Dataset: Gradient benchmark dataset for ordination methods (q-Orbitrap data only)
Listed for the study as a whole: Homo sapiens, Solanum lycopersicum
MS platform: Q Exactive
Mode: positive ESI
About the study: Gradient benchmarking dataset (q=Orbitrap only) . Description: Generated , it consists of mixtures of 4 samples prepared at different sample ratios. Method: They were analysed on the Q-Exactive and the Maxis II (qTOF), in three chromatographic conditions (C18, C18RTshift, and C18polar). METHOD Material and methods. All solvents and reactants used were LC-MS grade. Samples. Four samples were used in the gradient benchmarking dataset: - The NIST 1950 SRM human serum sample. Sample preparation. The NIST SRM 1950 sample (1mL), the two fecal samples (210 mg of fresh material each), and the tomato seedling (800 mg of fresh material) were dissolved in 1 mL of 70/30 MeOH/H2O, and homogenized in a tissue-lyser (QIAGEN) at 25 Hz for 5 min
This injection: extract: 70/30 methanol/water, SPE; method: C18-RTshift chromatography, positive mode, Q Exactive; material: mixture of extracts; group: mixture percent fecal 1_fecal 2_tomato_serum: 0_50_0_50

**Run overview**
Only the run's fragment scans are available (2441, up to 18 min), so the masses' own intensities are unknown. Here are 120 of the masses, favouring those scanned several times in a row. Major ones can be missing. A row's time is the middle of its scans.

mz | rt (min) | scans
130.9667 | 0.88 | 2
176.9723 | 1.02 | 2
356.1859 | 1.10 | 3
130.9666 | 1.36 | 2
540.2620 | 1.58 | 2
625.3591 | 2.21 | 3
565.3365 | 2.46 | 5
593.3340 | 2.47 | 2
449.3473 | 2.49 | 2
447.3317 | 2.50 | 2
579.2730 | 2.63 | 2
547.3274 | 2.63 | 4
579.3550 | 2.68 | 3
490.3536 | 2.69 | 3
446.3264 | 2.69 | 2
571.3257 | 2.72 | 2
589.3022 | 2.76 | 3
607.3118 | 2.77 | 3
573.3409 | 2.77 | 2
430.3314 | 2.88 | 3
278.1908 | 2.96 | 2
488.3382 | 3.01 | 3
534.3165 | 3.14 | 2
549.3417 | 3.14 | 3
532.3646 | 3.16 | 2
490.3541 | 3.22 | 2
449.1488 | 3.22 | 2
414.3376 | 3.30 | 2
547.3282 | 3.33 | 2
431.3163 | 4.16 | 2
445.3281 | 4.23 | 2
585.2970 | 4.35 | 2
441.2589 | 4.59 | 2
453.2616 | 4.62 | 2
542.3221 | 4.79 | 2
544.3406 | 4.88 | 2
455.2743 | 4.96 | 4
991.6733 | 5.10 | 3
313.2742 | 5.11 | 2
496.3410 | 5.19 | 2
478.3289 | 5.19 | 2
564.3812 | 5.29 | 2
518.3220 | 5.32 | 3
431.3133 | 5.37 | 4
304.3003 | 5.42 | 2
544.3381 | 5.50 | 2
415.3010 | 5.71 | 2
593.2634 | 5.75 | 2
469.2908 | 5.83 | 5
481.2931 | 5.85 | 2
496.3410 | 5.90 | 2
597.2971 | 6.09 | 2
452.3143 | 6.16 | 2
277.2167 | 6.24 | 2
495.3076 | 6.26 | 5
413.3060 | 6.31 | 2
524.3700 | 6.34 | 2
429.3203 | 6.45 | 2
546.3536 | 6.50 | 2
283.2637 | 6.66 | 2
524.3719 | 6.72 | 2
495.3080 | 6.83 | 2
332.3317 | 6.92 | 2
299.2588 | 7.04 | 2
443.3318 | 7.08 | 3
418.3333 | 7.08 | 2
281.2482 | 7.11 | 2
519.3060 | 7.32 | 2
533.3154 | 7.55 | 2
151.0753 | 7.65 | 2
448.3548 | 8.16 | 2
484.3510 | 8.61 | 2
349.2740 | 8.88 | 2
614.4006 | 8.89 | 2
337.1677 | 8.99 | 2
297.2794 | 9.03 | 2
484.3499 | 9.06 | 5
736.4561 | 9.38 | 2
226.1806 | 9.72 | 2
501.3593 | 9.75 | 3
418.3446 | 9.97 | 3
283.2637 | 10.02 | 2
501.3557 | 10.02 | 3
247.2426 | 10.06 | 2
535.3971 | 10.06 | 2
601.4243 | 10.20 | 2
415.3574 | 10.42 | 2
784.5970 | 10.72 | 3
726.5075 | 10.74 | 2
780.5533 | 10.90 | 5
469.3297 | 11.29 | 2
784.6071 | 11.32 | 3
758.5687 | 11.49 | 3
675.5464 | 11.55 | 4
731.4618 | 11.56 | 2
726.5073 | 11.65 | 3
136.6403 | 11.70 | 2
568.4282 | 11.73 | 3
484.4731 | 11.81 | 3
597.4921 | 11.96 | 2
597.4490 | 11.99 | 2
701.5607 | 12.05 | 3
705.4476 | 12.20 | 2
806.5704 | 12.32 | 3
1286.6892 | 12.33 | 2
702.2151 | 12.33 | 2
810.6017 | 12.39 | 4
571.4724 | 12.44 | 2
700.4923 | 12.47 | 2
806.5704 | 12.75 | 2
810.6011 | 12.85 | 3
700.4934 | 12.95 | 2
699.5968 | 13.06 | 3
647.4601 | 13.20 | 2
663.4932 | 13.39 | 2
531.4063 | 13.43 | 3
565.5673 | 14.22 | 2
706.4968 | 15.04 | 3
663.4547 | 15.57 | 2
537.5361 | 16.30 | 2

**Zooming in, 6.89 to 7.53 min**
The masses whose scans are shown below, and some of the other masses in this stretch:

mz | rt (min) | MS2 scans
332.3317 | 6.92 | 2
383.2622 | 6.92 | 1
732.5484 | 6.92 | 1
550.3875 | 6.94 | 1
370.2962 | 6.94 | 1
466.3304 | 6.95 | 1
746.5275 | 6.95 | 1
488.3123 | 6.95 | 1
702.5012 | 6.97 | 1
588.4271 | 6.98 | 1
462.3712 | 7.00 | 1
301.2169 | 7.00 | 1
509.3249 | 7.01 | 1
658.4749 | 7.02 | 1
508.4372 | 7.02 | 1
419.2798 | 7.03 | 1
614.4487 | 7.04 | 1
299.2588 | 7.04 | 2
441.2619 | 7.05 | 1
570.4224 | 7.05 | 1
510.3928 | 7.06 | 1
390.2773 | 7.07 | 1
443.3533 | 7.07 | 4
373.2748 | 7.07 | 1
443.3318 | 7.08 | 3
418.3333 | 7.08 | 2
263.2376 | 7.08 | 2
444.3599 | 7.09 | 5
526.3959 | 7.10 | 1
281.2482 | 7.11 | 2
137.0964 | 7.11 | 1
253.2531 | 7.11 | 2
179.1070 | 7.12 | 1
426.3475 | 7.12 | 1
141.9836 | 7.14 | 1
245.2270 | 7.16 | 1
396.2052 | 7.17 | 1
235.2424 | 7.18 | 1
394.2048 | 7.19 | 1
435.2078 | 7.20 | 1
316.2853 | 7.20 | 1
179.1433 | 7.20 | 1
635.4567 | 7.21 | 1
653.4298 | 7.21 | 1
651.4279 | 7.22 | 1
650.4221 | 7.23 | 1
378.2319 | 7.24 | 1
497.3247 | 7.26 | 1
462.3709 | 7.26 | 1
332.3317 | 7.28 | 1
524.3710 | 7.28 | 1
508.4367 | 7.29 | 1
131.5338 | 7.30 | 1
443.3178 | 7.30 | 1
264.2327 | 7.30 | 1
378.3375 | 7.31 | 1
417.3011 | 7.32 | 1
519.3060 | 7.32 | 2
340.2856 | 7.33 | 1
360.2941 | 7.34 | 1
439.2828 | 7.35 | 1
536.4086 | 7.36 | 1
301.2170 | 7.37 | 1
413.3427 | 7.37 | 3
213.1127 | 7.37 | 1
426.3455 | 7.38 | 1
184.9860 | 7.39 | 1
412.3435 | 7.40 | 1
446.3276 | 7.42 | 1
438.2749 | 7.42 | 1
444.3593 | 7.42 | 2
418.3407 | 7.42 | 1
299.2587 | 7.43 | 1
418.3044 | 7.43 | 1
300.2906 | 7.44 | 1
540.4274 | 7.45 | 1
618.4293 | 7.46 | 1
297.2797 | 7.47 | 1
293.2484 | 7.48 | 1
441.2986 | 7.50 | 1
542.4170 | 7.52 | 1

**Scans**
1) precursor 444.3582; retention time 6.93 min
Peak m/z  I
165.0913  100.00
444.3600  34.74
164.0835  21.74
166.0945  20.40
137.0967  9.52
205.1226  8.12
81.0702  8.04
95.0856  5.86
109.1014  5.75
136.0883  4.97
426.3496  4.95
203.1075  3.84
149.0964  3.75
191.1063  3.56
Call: Low-mass fragments fit 165.0913 C10H13O2+, 137.0967 C9H13O+, 109.1014 C8H13+, 95.0856 C7H11+, 81.0702 C6H9+. No confident formula. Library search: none.

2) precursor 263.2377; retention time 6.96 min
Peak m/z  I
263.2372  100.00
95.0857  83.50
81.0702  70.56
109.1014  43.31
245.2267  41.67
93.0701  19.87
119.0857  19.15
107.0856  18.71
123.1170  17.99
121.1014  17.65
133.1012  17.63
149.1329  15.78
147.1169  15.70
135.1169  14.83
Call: Composition C18H31O+; not identified further. Confidence 1.00. Likely class: Fatty Acyls.
Peak assignments: 81.0702 = C6H9+; 93.0701 = C7H9+; 95.0857 = C7H11+; 107.0856 = C8H11+; 109.1014 = C8H13+; 119.0857 = C9H11+; 123.1170 = C9H15+; 133.1012 = C10H13+; 135.1169 = C10H15+; 147.1169 = C11H15+; 149.1329 = C11H17+; 245.2267 = C18H29+ (loss of H2O); 263.2372 = C18H31O+ precursor

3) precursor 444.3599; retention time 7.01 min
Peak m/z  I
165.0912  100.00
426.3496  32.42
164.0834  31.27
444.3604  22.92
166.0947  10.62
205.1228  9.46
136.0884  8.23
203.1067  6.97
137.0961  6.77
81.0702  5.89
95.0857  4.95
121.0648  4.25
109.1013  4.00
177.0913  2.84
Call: Neutral losses: H2O to 426.3496. Formula candidates: C27H46N3O2+ 0.83. Top candidate: [M+H]+ of C27H45N3O2. Assuming C27H46N3O2+: assigned ions: 426.3496 C27H44N3O+, 205.1228 C13H17O2+, 203.1067 C13H15O2+, 165.0912 C10H13O2+, 137.0961 C9H13O+, 121.0648 C8H9O+, 109.1013 C8H13+, 95.0857 C7H11+, 81.0702 C6H9+. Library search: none.

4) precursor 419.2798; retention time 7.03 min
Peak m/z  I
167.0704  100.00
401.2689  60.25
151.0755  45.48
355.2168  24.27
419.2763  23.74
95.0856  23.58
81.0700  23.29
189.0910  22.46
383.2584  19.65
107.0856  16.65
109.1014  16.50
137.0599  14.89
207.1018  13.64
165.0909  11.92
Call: Composition C25H39O5+; not identified further. Confidence 0.99.
Peak assignments: 81.0700 = C6H9+; 95.0856 = C7H11+; 107.0856 = C8H11+; 109.1014 = C8H13+; 137.0599 = C8H9O2+; 151.0755 = C9H11O2+; 165.0909 = C10H13O2+; 167.0704 = C9H11O3+; 189.0910 = C12H13O2+; 207.1018 = C12H15O3+; 383.2584 = C25H35O3+ (loss of 2 H2O); 401.2689 = C25H37O4+ (loss of H2O); 419.2763 = C25H39O5+ precursor

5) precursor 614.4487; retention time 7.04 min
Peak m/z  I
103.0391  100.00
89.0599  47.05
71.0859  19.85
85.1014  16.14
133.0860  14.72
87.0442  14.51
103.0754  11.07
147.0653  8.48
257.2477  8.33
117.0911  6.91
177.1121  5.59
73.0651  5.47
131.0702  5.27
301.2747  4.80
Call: Likely formula C30H60O11 ([M+NH4]+, ion C30H64NO11+). Confidence 1.00. Likely class: Carboxylic acids and derivatives.
Ranked candidates for C30H60O11 [M+NH4]+: CCCCCCCCCCCCOCCOCCOCCOCCOCCOCCOCCOCCOCC(=O)O: 0.52; none of these: 0.48
Peak assignments: 71.0859 = C5H11+; 73.0651 = C4H9O+; 85.1014 = C6H13+; 87.0442 = C4H7O2+; 89.0599 = C4H9O2+; 103.0391 = C4H7O3+; 103.0754 = C5H11O2+; 117.0911 = C6H13O2+; 131.0702 = C6H11O3+; 133.0860 = C6H13O3+; 147.0653 = C6H11O4+; 177.1121 = C8H17O4+; 257.2477 = C16H33O2+; 301.2747 = C18H37O3+

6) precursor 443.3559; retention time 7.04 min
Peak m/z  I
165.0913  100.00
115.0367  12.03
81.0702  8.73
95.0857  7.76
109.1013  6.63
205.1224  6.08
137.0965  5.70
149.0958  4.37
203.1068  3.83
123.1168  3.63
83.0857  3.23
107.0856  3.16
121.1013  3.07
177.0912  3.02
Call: Low-mass fragments fit 165.0913 C10H13O2+, 137.0965 C9H13O+, 109.1013 C8H13+, 95.0857 C7H11+, 81.0702 C6H9+. Formula candidates: C26H51O3S+ 0.48. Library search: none.

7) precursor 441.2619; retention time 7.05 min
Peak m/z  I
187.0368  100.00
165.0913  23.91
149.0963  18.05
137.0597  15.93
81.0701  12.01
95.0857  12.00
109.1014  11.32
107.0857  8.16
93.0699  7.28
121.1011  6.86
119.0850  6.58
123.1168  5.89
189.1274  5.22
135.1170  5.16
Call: Likely formula C25H38O5 ([M+Na]+, ion C25H38NaO5+). Confidence 0.76.
Peak assignments: 81.0701 = C6H9+; 93.0699 = C7H9+; 95.0857 = C7H11+; 107.0857 = C8H11+; 109.1014 = C8H13+; 119.0850 = C9H11+; 123.1168 = C9H15+; 135.1170 = C10H15+; 137.0597 = C8H9O2+; 149.0963 = C10H13O+; 165.0913 = C10H13O2+; 187.0368 = C9H8NaO3+; 189.1274 = C13H17O+

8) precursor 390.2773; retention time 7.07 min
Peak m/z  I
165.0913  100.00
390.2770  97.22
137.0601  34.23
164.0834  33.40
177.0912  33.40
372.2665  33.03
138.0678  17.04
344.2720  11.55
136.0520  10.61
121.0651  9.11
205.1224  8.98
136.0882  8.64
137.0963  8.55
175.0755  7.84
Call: Neutral losses: H2O to 372.2665, CH2O2 to 344.2720. Low-mass fragments fit 165.0913 C10H13O2+, 137.0963 C9H13O+, 137.0601 C8H9O2+, 121.0651 C8H9O+. Formula candidates: C20H41NO4P+ 0.43. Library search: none.

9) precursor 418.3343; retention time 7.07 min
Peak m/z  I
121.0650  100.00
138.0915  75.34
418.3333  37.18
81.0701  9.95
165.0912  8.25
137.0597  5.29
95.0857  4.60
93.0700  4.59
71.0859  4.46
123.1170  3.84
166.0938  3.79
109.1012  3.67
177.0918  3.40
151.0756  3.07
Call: Likely formula C26H43NO3 ([M+H]+, ion C26H44NO3+). Confidence 0.79. Likely class: Phenols.
Peak assignments: 71.0859 = C5H11+; 81.0701 = C6H9+; 93.0700 = C7H9+; 95.0857 = C7H11+; 121.0650 = C8H9O+; 137.0597 = C8H9O2+; 138.0915 = C8H12NO+; 165.0912 = C10H13O2+; 418.3333 = C26H44NO3+ precursor

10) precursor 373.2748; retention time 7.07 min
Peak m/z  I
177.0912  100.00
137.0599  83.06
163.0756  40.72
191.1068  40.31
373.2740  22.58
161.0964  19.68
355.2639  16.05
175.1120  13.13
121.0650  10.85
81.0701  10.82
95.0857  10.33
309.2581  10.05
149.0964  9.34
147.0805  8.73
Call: Composition C24H37O3+; not identified further. Confidence 1.00.
Peak assignments: 81.0701 = C6H9+; 95.0857 = C7H11+; 121.0650 = C8H9O+; 137.0599 = C8H9O2+; 147.0805 = C10H11O+; 149.0964 = C10H13O+; 161.0964 = C11H13O+; 163.0756 = C10H11O2+; 175.1120 = C12H15O+; 177.0912 = C11H13O2+; 191.1068 = C12H15O2+; 309.2581 = C23H33+ (loss of CH2O2 + H2O); 355.2639 = C24H35O2+ (loss of H2O); 373.2740 = C24H37O3+ precursor

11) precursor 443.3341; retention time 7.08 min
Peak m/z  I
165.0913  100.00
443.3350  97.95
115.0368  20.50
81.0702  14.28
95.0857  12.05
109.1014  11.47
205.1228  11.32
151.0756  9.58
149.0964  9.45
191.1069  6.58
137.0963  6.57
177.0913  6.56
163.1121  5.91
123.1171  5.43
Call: Low-mass fragments fit 165.0913 C10H13O2+, 163.1121 C11H15O+, 151.0756 C9H11O2+, 149.0964 C10H13O+, 137.0963 C9H13O+, 123.1171 C9H15+, 109.1014 C8H13+, 95.0857 C7H11+, 81.0702 C6H9+. No confident formula. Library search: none.

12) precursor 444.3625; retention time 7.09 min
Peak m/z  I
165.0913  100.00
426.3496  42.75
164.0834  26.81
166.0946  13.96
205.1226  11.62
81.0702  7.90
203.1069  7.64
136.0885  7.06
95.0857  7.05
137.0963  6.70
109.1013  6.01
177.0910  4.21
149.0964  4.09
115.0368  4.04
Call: Low-mass fragments fit 165.0913 C10H13O2+, 137.0963 C9H13O+, 109.1013 C8H13+, 95.0857 C7H11+, 81.0702 C6H9+. No confident formula. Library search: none.

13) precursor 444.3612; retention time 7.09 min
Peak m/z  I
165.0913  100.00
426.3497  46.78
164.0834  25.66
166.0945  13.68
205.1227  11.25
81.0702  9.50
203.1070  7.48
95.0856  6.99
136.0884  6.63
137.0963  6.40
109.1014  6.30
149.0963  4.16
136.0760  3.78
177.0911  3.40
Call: Neutral losses: H2O to 426.3497. Low-mass fragments fit 165.0913 C10H13O2+, 137.0963 C9H13O+, 109.1014 C8H13+, 95.0856 C7H11+, 81.0702 C6H9+. Formula candidates: C25H51NO3P+ 0.36. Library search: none.

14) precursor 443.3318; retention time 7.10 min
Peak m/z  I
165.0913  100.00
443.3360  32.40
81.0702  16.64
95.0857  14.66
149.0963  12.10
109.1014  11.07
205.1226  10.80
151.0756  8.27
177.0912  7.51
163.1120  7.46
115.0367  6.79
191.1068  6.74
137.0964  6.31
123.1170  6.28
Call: Low-mass fragments fit 165.0913 C10H13O2+, 163.1120 C11H15O+, 151.0756 C9H11O2+, 149.0963 C10H13O+, 137.0964 C9H13O+, 123.1170 C9H15+, 109.1014 C8H13+, 95.0857 C7H11+, 81.0702 C6H9+. Formula candidates: C24H47N2O3S+ 0.09. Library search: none.

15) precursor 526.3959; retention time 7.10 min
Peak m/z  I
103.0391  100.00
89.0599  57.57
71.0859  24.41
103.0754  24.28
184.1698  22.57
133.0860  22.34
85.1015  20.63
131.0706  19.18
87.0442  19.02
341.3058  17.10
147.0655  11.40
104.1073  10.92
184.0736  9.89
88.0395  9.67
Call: Composition C26H56NO9+; not identified further. Confidence 1.00.
Peak assignments: 71.0859 = C5H11+; 85.1015 = C6H13+; 87.0442 = C4H7O2+; 89.0599 = C4H9O2+; 103.0391 = C4H7O3+; 103.0754 = C5H11O2+; 131.0706 = C6H11O3+; 133.0860 = C6H13O3+; 147.0655 = C6H11O4+; 184.1698 = C11H22NO+

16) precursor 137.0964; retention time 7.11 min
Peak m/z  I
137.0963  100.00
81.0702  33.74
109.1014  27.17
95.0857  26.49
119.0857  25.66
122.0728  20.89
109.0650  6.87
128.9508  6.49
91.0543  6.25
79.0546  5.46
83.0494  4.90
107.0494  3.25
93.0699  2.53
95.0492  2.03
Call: Composition C9H13O+; not identified further. Confidence 1.00.
Peak assignments: 79.0546 = C6H7+ (loss of C3H6O); 81.0702 = C6H9+ (loss of C3H4O); 83.0494 = C5H7O+ (loss of C4H6); 91.0543 = C7H7+ (loss of C2H6O); 93.0699 = C7H9+ (loss of C2H4O); 95.0492 = C6H7O+ (loss of C3H6); 95.0857 = C7H11+ (loss of C2H2O); 107.0494 = C7H7O+ (loss of C2H6); 109.0650 = C7H9O+ (loss of C2H4); 109.1014 = C8H13+ (loss of CO); 119.0857 = C9H11+ (loss of H2O); 122.0728 = C8H10O+•; 137.0963 = C9H13O+ precursor

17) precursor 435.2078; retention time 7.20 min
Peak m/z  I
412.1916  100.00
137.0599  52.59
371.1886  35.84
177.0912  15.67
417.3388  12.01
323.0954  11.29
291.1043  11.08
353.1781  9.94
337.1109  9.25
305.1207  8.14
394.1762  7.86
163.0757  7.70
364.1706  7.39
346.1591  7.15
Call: Low-mass fragments fit 137.0599 C8H9O2+. No confident formula. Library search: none.

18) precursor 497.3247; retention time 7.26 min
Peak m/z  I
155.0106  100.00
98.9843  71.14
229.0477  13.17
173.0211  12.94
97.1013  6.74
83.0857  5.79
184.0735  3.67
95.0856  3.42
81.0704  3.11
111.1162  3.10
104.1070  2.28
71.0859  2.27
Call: [M+H]+ of LPG O-18:1, C24H49O8P. Confidence 0.94.
Peak assignments: 83.0857 = C6H11+; 97.1013 = C7H13+; 98.9843 = H4O4P+; 155.0106 = C3H8O5P+; 173.0211 = C3H10O6P+; 229.0477 = C6H14O7P+

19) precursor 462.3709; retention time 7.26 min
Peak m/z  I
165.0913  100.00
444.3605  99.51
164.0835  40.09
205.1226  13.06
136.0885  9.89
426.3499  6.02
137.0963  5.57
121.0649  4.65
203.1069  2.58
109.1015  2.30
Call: Neutral losses: H2O to 444.3605. Formula candidates: C25H53NO4P+ 0.78; C27H48N3O3+ 0.14. Top candidate: [M+H]+ of C25H52NO4P. Assuming C25H53NO4P+: peaks explained: 444.3605 C25H51NO3P+, 137.0963 C9H13O+, 121.0649 C8H9O+. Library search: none.

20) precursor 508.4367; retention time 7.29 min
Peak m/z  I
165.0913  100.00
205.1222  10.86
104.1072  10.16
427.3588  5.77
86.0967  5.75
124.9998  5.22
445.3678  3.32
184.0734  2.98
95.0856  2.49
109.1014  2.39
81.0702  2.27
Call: Composition C31H58NO4+; not identified further. Confidence 0.96.
Peak assignments: 165.0913 = C10H13O2+; 205.1222 = C13H17O2+; 427.3588 = C29H47O2+

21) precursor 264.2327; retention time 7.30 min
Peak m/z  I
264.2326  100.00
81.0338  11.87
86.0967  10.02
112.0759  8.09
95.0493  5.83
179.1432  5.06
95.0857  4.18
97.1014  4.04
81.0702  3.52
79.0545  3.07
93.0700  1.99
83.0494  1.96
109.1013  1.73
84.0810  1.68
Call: Composition C17H30NO+; not identified further. Confidence 0.97.
Peak assignments: 79.0545 = C6H7+; 81.0338 = C5H5O+; 81.0702 = C6H9+; 83.0494 = C5H7O+; 84.0810 = C5H10N+; 86.0967 = C5H12N+; 93.0700 = C7H9+; 95.0493 = C6H7O+; 95.0857 = C7H11+; 97.1014 = C7H13+; 109.1013 = C8H13+; 112.0759 = C6H10NO+; 179.1432 = C12H19O+ (loss of C5H11N); 264.2326 = C17H30NO+ precursor

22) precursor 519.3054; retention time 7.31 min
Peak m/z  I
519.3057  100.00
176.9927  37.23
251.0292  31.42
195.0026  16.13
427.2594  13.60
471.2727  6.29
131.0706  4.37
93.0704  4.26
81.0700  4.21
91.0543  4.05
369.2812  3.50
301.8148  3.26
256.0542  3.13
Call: Comes out with scan 18, and together they fit one molecule, C24H49O8P, as [M+H]+ there and [M+Na]+ here. The ion is then C24H49NaO8P+.
Peak assignments: 81.0700 = C6H9+; 91.0543 = C7H7+; 93.0704 = C7H9+; 131.0706 = C6H11O3+; 176.9927 = C3H7NaO5P+; 195.0026 = C3H9NaO6P+; 251.0292 = C6H13NaO7P+; 427.2594 = C21H41NaO5P+ (loss of C3H8O3); 519.3057 = C24H49NaO8P+ precursor

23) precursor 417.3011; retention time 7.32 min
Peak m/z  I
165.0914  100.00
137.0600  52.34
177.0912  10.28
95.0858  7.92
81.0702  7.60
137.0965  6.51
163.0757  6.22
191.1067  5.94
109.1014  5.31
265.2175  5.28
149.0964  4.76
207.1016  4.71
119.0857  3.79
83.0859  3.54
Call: Ion formula probably C26H41O4+. Confidence 0.76.
Peak assignments: 81.0702 = C6H9+; 95.0858 = C7H11+; 109.1014 = C8H13+; 137.0600 = C8H9O2+; 137.0965 = C9H13O+; 149.0964 = C10H13O+; 163.0757 = C10H11O2+; 165.0914 = C10H13O2+; 177.0912 = C11H13O2+; 191.1067 = C12H15O2+; 207.1016 = C12H15O3+; 265.2175 = C17H29O2+

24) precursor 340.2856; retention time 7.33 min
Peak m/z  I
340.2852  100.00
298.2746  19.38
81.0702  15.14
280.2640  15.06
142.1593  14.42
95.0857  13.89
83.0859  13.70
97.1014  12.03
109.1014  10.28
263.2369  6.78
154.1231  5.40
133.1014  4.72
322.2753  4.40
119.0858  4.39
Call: Composition C20H38NO3+; not identified further. Confidence 1.00.
Peak assignments: 81.0702 = C6H9+; 83.0859 = C6H11+; 95.0857 = C7H11+; 97.1014 = C7H13+; 109.1014 = C8H13+; 119.0858 = C9H11+; 133.1014 = C10H13+; 142.1593 = C9H20N+; 154.1231 = C9H16NO+; 263.2369 = C18H31O+ (loss of C2H7NO2); 280.2640 = C18H34NO+ (loss of C2H4O2); 298.2746 = C18H36NO2+ (loss of C2H2O); 322.2753 = C20H36NO2+ (loss of H2O); 340.2852 = C20H38NO3+ precursor

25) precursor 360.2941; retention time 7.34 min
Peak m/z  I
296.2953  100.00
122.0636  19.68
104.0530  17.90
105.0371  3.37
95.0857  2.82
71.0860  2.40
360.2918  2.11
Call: Likely formula C20H41NO2S ([M+H]+, ion C20H42NO2S+). Confidence 0.97.
Ranked candidates for C20H41NO2S [M+H]+: CCCCCCCCCCCCCCCC(=O)NCCCS(C)=O (in silico): 0.15; none of these: 0.85
Peak assignments: 104.0530 = C4H10NS+; 122.0636 = C4H12NOS+; 296.2953 = C19H38NO+ (loss of CH4OS); 360.2918 = C20H42NO2S+ precursor

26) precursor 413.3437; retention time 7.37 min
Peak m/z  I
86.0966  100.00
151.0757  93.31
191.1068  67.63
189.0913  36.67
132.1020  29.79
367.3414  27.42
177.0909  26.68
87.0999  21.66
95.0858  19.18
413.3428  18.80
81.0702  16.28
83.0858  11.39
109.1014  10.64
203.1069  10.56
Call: Low-mass fragments fit 151.0757 C9H11O2+, 132.1020 C6H14NO2+, 109.1014 C8H13+, 95.0858 C7H11+, 86.0966 C5H12N+, 83.0858 C6H11+, 81.0702 C6H9+. No confident formula. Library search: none.

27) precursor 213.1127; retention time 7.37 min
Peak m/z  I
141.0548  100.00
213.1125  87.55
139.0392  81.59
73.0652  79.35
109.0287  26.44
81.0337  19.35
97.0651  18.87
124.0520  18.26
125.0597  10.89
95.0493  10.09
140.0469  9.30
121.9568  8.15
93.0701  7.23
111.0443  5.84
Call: Likely formula C11H16O4 ([M+H]+, ion C11H17O4+). Confidence 0.84.
Peak assignments: 73.0652 = C4H9O+; 81.0337 = C5H5O+; 93.0701 = C7H9+; 95.0493 = C6H7O+; 97.0651 = C6H9O+; 109.0287 = C6H5O2+; 111.0443 = C6H7O2+; 124.0520 = C7H8O2+•; 125.0597 = C7H9O2+ (loss of C4H8O2); 139.0392 = C7H7O3+ (loss of C4H10O); 141.0548 = C7H9O3+ (loss of C4H8O); 213.1125 = C11H17O4+ precursor

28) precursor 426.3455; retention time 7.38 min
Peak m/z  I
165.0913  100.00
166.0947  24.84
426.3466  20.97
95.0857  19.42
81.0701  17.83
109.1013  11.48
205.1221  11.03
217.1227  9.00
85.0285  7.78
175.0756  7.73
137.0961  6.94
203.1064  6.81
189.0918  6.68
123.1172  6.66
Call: Low-mass fragments fit 165.0913 C10H13O2+, 137.0961 C9H13O+, 123.1172 C9H15+, 109.1013 C8H13+, 95.0857 C7H11+, 85.0285 C4H5O2+, 81.0701 C6H9+. No confident formula. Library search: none.

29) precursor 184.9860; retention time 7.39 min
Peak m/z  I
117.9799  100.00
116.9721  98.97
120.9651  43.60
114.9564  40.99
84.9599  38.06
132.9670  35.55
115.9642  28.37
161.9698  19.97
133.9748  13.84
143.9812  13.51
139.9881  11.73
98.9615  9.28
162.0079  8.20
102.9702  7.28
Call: Reads as inorganic or metal-containing ion. Confidence 0.80.

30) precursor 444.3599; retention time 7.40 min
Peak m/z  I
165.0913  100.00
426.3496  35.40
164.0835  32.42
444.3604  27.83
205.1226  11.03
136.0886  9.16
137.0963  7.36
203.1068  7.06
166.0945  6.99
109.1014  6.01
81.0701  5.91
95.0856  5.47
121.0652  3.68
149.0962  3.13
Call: Neutral losses: H2O to 426.3496. Formula candidates: C27H46N3O2+ 0.85. Top candidate: [M+H]+ of C27H45N3O2. Assuming C27H46N3O2+: fragments: 426.3496 C27H44N3O+, 205.1226 C13H17O2+, 203.1068 C13H15O2+, 165.0913 C10H13O2+, 137.0963 C9H13O+, 109.1014 C8H13+, 95.0856 C7H11+, 81.0701 C6H9+. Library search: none.

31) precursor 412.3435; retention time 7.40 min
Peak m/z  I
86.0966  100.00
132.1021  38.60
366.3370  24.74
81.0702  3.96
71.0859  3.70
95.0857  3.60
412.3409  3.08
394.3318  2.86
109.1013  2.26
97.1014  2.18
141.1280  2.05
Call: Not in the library, but it fragments like 3-hydroxyhexadecanoyl leucine (CCCCCCCCCCCCCC(O)CC(=O)NC(CC(C)C)C(=O)O) offset by +26.0157 = +C2H2. (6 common, 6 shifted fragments) That gives C24H45NO4 ([M+H]+). Probably C2H2 more (two carbons and a double bond); the site is not known.
Peak assignments: 71.0859 = C5H11+; 81.0702 = C6H9+; 86.0966 = C5H12N+; 95.0857 = C7H11+; 97.1014 = C7H13+; 109.1013 = C8H13+; 132.1021 = C6H14NO2+; 366.3370 = C23H44NO2+ (loss of CH2O2); 394.3318 = C24H44NO3+ (loss of H2O); 412.3409 = C24H46NO4+ precursor

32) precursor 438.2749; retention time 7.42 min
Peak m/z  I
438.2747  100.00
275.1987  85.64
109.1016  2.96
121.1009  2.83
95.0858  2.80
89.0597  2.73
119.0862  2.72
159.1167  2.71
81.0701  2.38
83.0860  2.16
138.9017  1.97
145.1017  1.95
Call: Formula candidates: C26H36N3O3+ 0.08. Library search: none.

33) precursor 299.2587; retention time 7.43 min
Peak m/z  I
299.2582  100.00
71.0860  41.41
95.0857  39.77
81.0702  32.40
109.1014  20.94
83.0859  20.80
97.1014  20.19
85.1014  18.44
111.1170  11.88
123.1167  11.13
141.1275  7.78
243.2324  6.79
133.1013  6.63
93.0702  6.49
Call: Tentatively the lipid MG 15:0 (C18H36O4, [M+H-H2O]+). Confidence 0.56.
Peak assignments: 71.0860 = C5H11+; 81.0702 = C6H9+; 83.0859 = C6H11+; 85.1014 = C6H13+; 93.0702 = C7H9+; 95.0857 = C7H11+; 97.1014 = C7H13+; 109.1014 = C8H13+; 111.1170 = C8H15+; 123.1167 = C9H15+; 133.1013 = C10H13+; 141.1275 = C9H17O+; 243.2324 = C15H31O2+ (loss of C3H4O); 299.2582 = C18H35O3+ precursor

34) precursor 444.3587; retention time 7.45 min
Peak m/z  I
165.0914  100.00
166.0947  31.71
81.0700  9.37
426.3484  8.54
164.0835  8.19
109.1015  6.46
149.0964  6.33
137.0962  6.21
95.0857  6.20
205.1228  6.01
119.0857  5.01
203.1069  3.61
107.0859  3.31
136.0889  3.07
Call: Low-mass fragments fit 165.0914 C10H13O2+, 149.0964 C10H13O+, 137.0962 C9H13O+, 119.0857 C9H11+, 109.1015 C8H13+, 95.0857 C7H11+, 81.0700 C6H9+. No confident formula. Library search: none.

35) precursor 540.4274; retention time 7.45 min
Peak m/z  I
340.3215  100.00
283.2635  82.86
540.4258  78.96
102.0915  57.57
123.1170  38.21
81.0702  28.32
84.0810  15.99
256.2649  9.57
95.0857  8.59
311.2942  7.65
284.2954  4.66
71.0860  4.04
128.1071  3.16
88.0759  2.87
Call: Likely formula C31H57NO6 ([M+H]+, ion C31H58NO6+). Confidence 0.95. Likely class: Fatty Acyls.
Ranked candidates for C31H57NO6 [M+H]+: CCCCCCCCCCCCCCCC(=O)OCCN1C(C)(C)CC(OC(=O)CCC(=O)O)CC1(C)C (in silico): 0.23; none of these: 0.77
Peak assignments: 71.0860 = C5H11+; 81.0702 = C6H9+; 84.0810 = C5H10N+; 95.0857 = C7H11+; 102.0915 = C5H12NO+; 123.1170 = C9H15+; 283.2635 = C18H35O2+; 284.2954 = C18H38NO+; 311.2942 = C20H39O2+; 340.3215 = C21H42NO2+; 540.4258 = C31H58NO6+ precursor

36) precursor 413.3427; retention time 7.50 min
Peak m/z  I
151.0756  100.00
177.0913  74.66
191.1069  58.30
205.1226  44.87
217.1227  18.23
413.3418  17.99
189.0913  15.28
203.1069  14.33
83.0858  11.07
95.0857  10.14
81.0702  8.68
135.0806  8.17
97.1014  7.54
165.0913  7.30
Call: [M+H]+ of C28H44O2; a weak lead is CC(C)=CCCC(C)CCCC(C)=CCCC1(C)CCc2cc(O)c(C)c(C)c2O1 or something close to it. Confidence 0.52.
Ranked candidates for C28H44O2 [M+H]+: CC(C)=CCCC(C)CCCC(C)=CCCC1(C)CCc2cc(O)c(C)c(C)c2O1: 0.21; CC(=CCCC1(C)CCc2c(C)c(O)cc(C)c2O1)CCC=C(C)CCCC(C)C: 0.20; C=CC(C(C)CCC=C(C)CCCC(C)C)C1(C)CCc2c(C)c(O)cc(C)c2O1: 0.03; none of these: 0.56
Peak assignments: 81.0702 = C6H9+; 83.0858 = C6H11+; 95.0857 = C7H11+; 97.1014 = C7H13+; 135.0806 = C9H11O+; 151.0756 = C9H11O2+; 165.0913 = C10H13O2+; 177.0913 = C11H13O2+; 189.0913 = C12H13O2+; 191.1069 = C12H15O2+; 203.1069 = C13H15O2+; 205.1226 = C13H17O2+; 217.1227 = C14H17O2+; 413.3418 = C28H45O2+ precursor

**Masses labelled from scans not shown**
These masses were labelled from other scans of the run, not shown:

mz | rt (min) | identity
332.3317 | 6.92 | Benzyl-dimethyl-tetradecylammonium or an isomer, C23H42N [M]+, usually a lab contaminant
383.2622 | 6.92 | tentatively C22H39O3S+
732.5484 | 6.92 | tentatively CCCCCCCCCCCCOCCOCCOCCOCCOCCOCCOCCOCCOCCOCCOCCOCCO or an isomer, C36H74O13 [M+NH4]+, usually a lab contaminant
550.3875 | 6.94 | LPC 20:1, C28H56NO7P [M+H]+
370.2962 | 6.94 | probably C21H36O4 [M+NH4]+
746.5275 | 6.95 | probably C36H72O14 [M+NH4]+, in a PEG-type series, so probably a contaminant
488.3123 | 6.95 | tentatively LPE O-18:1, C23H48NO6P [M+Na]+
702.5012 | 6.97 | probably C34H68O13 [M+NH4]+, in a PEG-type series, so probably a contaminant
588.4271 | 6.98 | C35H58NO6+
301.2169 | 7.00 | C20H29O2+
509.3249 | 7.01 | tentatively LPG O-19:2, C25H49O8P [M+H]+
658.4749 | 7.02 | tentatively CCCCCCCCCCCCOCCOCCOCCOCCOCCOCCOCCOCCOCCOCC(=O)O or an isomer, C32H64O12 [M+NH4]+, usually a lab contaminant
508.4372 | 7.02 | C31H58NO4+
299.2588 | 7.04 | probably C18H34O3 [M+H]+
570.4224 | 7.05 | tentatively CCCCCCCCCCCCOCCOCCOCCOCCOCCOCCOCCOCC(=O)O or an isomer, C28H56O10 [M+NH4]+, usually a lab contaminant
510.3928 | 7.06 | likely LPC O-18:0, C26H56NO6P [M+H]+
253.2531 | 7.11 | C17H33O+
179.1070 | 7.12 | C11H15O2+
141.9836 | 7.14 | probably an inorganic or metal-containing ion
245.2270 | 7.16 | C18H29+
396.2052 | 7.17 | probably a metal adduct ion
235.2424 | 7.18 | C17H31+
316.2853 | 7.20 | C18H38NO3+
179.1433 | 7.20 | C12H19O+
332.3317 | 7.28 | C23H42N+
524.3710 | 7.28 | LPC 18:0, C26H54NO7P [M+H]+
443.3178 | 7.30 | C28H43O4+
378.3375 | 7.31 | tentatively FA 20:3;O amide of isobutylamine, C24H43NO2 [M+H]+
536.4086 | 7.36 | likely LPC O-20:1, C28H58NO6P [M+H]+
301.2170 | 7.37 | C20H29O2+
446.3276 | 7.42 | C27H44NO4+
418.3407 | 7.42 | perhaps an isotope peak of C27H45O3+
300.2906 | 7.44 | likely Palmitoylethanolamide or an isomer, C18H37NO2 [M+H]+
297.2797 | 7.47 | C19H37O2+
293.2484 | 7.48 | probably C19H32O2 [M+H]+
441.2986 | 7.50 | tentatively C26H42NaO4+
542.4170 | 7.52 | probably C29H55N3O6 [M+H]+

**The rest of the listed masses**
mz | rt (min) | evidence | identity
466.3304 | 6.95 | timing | probably [M+H]+ of the molecule that gives 488.3123 (tentatively LPE O-18:1)
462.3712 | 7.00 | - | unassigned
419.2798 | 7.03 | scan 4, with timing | probably [M+H]+ of the molecule that gives 441.2619 (C25H38O5)
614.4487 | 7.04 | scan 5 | probably C30H60O11 [M+NH4]+, in a PEG-type series, so probably a contaminant
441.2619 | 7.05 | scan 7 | probably C25H38O5 [M+Na]+
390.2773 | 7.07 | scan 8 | unassigned
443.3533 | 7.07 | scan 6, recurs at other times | unassigned (perhaps background, or a peak's tail)
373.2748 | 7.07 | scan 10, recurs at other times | C24H37O3+ (perhaps background, or a peak's tail)
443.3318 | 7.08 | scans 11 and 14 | unassigned
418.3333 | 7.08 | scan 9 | probably C26H43NO3 [M+H]+
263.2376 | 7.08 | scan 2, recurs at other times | C18H31O+ (perhaps background, or a peak's tail)
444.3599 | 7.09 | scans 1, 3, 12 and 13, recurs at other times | unassigned (perhaps background, or a peak's tail)
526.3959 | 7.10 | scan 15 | C26H56NO9+, in a PEG-type series, so probably a contaminant
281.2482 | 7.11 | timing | probably [M+H-H2O]+ of the molecule that gives 299.2588 (C18H34O3)
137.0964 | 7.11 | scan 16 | C9H13O+
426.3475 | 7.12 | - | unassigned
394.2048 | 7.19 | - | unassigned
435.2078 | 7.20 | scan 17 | unassigned
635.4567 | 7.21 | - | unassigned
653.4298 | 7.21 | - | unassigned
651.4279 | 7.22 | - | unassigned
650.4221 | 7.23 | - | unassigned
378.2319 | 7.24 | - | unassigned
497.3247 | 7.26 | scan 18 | LPG O-18:1, C24H49O8P [M+H]+
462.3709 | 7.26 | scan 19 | unassigned
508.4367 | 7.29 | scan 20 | C31H58NO4+
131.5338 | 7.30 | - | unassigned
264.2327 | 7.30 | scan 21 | C17H30NO+
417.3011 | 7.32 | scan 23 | tentatively C26H41O4+
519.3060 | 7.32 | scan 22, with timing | probably [M+Na]+ of the molecule that gives 497.3247 (LPG O-18:1)
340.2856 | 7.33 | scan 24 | C20H38NO3+
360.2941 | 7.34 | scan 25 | probably C20H41NO2S [M+H]+
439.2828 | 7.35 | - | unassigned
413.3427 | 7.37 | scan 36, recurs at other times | tentatively CC(C)=CCCC(C)CCCC(C)=CCCC1(C)CCc2cc(O)c(C)c(C)c2O1 or an isomer, C28H44O2 [M+H]+ (perhaps background, or a peak's tail)
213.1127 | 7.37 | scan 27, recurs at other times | probably C11H16O4 [M+H]+ (perhaps background, or a peak's tail)
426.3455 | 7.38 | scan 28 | unassigned
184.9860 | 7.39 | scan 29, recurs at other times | probably an inorganic or metal-containing ion (perhaps background, or a peak's tail)
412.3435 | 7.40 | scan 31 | probably C24H45NO4 [M+H]+
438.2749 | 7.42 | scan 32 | unassigned
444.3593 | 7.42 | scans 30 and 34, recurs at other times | unassigned (perhaps background, or a peak's tail)
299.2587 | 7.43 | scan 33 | tentatively MG 15:0, C18H36O4 [M+H-H2O]+
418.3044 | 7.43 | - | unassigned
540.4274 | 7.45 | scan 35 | probably C31H57NO6 [M+H]+
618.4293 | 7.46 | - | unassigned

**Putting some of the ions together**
- At 6.95 min, 2 masses probably come from one molecule, tentatively LPE O-18:1 (C23H48NO6P): 488.3123 [M+Na]+ and 466.3304 [M+H]+.
- At 7.04 min, 2 masses probably come from one molecule, C18H34O3: 299.2588 [M+H]+ and 281.2482 [M+H-H2O]+.
- At 7.05 min, 2 masses probably come from one molecule, C25H38O5: 441.2619 [M+Na]+ and 419.2798 [M+H]+.
- At 7.26 min, 2 masses probably come from one molecule, LPG O-18:1 (C24H49O8P): 497.3247 [M+H]+ and 519.3060 [M+Na]+.